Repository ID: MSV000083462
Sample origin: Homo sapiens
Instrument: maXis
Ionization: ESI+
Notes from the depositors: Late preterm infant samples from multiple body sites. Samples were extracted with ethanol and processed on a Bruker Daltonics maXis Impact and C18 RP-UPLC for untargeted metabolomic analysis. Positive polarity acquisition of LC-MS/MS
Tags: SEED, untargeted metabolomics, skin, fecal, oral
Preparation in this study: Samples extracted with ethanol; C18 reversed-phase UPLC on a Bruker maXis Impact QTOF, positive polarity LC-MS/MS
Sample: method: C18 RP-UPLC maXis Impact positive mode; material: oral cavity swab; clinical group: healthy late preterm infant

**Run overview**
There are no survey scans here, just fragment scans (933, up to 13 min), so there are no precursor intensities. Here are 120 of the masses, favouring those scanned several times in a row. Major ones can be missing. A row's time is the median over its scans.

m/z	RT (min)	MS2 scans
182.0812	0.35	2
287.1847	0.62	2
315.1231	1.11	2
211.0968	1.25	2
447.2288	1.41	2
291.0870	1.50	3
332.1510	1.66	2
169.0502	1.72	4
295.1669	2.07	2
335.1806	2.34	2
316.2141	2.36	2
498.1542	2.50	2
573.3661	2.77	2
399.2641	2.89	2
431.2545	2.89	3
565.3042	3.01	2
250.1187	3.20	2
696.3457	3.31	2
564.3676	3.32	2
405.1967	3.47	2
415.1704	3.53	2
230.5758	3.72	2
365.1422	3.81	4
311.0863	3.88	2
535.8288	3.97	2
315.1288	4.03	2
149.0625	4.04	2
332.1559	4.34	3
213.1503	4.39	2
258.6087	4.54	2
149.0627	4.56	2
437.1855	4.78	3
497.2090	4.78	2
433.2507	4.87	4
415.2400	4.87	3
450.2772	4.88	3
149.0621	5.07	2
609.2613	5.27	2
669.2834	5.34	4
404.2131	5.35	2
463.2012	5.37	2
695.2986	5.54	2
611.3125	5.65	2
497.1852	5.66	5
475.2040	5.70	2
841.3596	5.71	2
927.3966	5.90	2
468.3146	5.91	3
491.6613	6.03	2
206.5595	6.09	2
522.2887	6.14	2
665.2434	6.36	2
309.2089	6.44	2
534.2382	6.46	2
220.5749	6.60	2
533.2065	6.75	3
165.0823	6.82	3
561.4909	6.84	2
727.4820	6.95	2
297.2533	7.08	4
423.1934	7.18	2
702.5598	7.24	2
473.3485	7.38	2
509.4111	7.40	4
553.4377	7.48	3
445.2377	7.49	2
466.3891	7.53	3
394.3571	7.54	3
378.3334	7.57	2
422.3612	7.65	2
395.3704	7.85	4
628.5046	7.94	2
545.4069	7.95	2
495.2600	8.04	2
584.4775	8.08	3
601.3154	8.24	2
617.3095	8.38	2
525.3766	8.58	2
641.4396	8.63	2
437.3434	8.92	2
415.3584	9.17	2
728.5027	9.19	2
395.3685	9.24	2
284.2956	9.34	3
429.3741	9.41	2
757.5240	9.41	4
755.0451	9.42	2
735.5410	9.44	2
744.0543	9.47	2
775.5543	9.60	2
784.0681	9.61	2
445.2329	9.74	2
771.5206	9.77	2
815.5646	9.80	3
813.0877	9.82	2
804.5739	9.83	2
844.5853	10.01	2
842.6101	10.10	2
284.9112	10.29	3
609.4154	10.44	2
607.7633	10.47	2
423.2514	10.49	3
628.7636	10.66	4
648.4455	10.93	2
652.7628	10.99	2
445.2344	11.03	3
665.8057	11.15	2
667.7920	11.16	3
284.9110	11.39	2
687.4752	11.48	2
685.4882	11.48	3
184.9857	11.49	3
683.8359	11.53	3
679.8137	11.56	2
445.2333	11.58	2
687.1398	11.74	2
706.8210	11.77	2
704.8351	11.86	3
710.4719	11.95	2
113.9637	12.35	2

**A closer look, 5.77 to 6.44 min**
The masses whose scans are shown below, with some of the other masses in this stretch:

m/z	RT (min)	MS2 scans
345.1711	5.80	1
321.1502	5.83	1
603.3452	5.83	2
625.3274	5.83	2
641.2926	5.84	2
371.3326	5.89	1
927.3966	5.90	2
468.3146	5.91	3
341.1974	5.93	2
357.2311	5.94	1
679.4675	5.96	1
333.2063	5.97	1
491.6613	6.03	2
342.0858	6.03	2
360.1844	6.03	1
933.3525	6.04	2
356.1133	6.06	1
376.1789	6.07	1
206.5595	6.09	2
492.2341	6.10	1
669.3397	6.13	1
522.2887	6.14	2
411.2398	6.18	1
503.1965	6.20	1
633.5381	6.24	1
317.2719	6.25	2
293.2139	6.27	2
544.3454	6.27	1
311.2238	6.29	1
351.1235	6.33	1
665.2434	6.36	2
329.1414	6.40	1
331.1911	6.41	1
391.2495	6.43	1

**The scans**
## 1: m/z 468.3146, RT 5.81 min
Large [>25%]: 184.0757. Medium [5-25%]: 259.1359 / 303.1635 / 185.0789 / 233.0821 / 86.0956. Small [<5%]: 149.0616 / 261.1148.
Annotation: Ion formula probably C22H47NO7P+. Likely class: Glycerophospholipids. A better scan would help confirm this.
Peak formulas, by exact mass: 86.0956 C5H12N+; 149.0616 C9H9O2+

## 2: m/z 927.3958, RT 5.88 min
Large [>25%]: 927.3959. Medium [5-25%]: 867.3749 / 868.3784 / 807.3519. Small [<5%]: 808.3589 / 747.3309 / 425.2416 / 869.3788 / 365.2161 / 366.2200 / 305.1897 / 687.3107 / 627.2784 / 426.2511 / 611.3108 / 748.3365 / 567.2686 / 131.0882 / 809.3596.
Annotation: Neutral losses: C2H4O2 to 867.3749, C6H12O6 to 747.3309. Formula: undetermined. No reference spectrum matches.

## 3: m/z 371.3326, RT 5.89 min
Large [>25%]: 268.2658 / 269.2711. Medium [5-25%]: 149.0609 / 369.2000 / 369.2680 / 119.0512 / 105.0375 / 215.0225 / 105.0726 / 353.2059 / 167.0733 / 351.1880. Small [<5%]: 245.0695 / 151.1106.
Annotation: Ion formula probably C21H43N2O3+.
Peak formulas, by exact mass: 119.0512 C8H7O+; 149.0609 C9H9O2+; 151.1106 C10H15O+; 268.2658 C17H34NO+ loss of C4H9NO2

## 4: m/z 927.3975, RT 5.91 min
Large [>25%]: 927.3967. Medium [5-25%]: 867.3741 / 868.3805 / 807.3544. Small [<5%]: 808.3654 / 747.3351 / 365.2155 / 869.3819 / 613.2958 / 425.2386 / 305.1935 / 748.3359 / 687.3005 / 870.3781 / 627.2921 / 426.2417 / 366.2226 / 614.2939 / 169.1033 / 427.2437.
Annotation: Neutral losses: C2H4O2 to 867.3741, C6H12O6 to 747.3351. Formula: undetermined. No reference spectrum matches.

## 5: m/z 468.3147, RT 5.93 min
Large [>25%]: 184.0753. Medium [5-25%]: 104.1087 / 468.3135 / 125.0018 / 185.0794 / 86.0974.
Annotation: Ion formula C22H47NO7P+; adduct and structure open. Likely class: Glycerophospholipids.
Peak formulas, by exact mass: 86.0974 C5H12N+; 104.1087 C5H14NO+; 125.0018 C2H6O4P+; 468.3135 C22H47NO7P+ precursor

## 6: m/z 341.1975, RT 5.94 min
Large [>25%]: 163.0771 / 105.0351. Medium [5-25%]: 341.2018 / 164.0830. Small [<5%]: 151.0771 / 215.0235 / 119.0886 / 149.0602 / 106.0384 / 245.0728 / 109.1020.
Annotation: Candidate ion formulas, none certain: C18H29O6+, score 0.55; C19H25N4O2+, score 0.25. If right, neutral C18H28O6, [M+H]+. Assuming C18H29O6+: assigned product ions: 163.0771 C10H11O2+, 151.0771 C9H11O2+, 149.0602 C9H9O2+, 109.1020 C8H13+, 105.0351 C7H5O+. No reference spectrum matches.

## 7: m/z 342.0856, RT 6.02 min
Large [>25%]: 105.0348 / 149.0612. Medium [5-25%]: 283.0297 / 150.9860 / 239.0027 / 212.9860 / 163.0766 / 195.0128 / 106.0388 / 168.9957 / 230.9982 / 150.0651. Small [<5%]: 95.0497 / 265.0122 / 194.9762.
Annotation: Formula: undetermined. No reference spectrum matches.

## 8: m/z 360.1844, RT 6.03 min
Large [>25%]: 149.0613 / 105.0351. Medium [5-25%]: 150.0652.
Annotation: Ion formula probably C20H26NO5+.
Peak formulas, by exact mass: 105.0351 C7H5O+; 149.0613 C9H9O2+

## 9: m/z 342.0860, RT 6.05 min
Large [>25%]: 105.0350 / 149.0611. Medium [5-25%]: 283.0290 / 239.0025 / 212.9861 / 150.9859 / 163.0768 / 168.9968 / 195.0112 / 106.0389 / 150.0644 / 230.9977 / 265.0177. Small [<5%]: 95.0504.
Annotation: Formula: undetermined. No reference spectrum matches.

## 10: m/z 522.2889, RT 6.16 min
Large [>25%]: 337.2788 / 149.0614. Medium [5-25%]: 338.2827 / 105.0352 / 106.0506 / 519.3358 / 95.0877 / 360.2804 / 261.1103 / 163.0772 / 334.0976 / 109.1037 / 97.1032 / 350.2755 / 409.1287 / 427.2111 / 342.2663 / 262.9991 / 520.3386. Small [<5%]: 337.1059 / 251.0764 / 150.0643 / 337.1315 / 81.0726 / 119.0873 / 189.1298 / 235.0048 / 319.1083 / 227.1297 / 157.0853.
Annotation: Small ions: 97.1032 C7H13+, 95.0877 C7H11+. Formula: undetermined. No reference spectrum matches.

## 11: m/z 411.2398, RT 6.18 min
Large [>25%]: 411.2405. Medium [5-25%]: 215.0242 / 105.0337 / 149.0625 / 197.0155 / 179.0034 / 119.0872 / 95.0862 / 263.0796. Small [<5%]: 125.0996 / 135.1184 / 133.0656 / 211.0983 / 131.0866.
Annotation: Ion formula probably C20H36NaO7+. Another ion of the same compound would help confirm this.

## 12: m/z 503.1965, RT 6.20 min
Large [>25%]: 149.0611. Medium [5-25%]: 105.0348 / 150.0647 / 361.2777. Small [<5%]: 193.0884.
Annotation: Likely formula C26H30O10 ([M+H]+, ion C26H31O10+). A better scan would help confirm this.
Peak formulas, by exact mass: 105.0348 C7H5O+; 149.0611 C9H9O2+; 193.0884 C11H13O3+
Chance of each structure for C26H30O10 [M+H]+: O=C(CCC(=O)OCCOCCOC(=O)c1ccccc1)OCCOCCOC(=O)c1ccccc1 (in silico) (0.20); none of these (0.80)

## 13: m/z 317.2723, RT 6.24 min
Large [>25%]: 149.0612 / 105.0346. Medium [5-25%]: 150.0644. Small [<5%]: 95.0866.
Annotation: Likely formula C18H36O4 ([M+H]+, ion C18H37O4+).

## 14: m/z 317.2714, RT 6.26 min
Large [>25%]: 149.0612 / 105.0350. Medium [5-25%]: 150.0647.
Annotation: Likely formula C18H36O4 ([M+H]+, ion C18H37O4+). Much of the strong signal is not assigned to this ion.

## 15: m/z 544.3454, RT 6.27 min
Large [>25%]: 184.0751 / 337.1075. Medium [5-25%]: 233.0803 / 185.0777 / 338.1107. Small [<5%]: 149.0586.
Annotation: Tentatively the lipid LPC 20:4 (C28H50NO7P, [M+H]+).
Peak formulas, by exact mass: 149.0586 C9H9O2+

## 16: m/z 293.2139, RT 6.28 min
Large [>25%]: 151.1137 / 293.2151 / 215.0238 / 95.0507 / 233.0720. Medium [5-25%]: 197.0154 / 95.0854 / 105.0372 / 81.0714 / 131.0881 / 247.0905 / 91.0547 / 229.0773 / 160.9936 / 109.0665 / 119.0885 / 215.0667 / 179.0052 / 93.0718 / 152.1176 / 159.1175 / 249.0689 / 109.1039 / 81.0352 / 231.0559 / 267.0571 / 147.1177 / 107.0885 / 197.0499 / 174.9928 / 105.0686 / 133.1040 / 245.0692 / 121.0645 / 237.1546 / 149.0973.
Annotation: Ion formula probably C18H29O3+. A better scan would help confirm this.

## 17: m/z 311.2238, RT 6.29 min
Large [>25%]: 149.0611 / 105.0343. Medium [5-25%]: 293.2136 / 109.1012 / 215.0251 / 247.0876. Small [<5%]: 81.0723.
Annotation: Likely formula C18H30O4 ([M+H]+, ion C18H31O4+).
Peak formulas, by exact mass: 105.0343 C7H5O+; 109.1012 C8H13+; 149.0611 C9H9O2+; 293.2136 C18H29O3+ loss of H2O

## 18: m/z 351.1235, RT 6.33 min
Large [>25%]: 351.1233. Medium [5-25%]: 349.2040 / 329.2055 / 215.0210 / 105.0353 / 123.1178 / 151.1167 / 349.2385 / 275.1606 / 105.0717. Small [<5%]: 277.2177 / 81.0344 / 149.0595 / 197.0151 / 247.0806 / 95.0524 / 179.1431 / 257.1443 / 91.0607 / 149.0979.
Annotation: Ion formula C21H19O5+; adduct and structure open. A better scan would help confirm this.

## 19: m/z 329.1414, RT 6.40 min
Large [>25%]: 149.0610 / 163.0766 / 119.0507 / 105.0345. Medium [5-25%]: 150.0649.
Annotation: Tentatively 2-(2-benzoyloxyethoxy)ethyl 4-methylbenzoate, Cc1ccc(C(=O)OCCOCCOC(=O)c2ccccc2)cc1 (C19H20O5, [M+H]+). Likely class: Benzene and substituted derivatives.
Peak formulas, by exact mass: 105.0345 C7H5O+; 119.0507 C8H7O+; 149.0610 C9H9O2+ loss of C10H12O3; 163.0766 C10H11O2+ loss of C9H10O3
Chance of each structure for C19H20O5 [M+H]+: 2-(2-benzoyloxyethoxy)ethyl 4-methylbenzoate, Cc1ccc(C(=O)OCCOCCOC(=O)c2ccccc2)cc1 (0.61); none of these (0.39)

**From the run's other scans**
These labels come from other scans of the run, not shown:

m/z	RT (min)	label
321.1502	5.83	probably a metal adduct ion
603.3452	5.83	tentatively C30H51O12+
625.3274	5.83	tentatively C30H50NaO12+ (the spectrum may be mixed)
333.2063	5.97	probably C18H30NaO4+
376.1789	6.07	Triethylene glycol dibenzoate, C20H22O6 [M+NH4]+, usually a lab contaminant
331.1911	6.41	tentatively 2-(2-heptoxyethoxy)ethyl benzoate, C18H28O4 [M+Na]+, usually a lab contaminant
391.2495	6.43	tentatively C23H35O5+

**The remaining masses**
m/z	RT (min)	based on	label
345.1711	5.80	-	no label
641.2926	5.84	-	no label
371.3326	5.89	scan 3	tentatively C21H43N2O3+
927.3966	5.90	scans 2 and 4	no label
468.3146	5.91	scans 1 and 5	tentatively C22H47NO7P+
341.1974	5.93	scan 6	no label
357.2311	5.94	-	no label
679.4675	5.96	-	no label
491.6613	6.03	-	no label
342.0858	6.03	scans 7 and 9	no label
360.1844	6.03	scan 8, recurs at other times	tentatively C20H26NO5+ (perhaps background, or a peak's tail)
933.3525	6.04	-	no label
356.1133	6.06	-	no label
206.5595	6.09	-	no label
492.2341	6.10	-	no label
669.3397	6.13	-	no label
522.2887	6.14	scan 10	no label
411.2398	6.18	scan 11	tentatively C20H36NaO7+
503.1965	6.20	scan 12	probably C26H30O10 [M+H]+
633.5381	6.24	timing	probably [2M+H]+ of the molecule that gives 317.2719 (C18H36O4)
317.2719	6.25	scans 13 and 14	probably C18H36O4 [M+H]+
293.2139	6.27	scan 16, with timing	probably [M+H-H2O]+ of the molecule that gives 311.2238 (C18H30O4)
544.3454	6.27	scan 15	tentatively LPC 20:4, C28H50NO7P [M+H]+
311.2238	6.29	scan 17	probably C18H30O4 [M+H]+
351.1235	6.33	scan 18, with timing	probably C21H19O5+, though it may just be [M+Na]+ of the molecule that gives 329.1414 (tentatively 2-(2-benzoyloxyethoxy)ethyl 4-methylbenzoate), usually a lab contaminant
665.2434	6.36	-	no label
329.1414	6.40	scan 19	tentatively 2-(2-benzoyloxyethoxy)ethyl 4-methylbenzoate, C19H20O5 [M+H]+, usually a lab contaminant

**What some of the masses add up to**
- At 6.25 min, 2 masses probably come from one molecule, C18H36O4: 317.2719 [M+H]+ and 633.5381 [2M+H]+.
- At 6.29 min, 2 masses probably come from one molecule, C18H30O4: 311.2238 [M+H]+ and 293.2139 [M+H-H2O]+.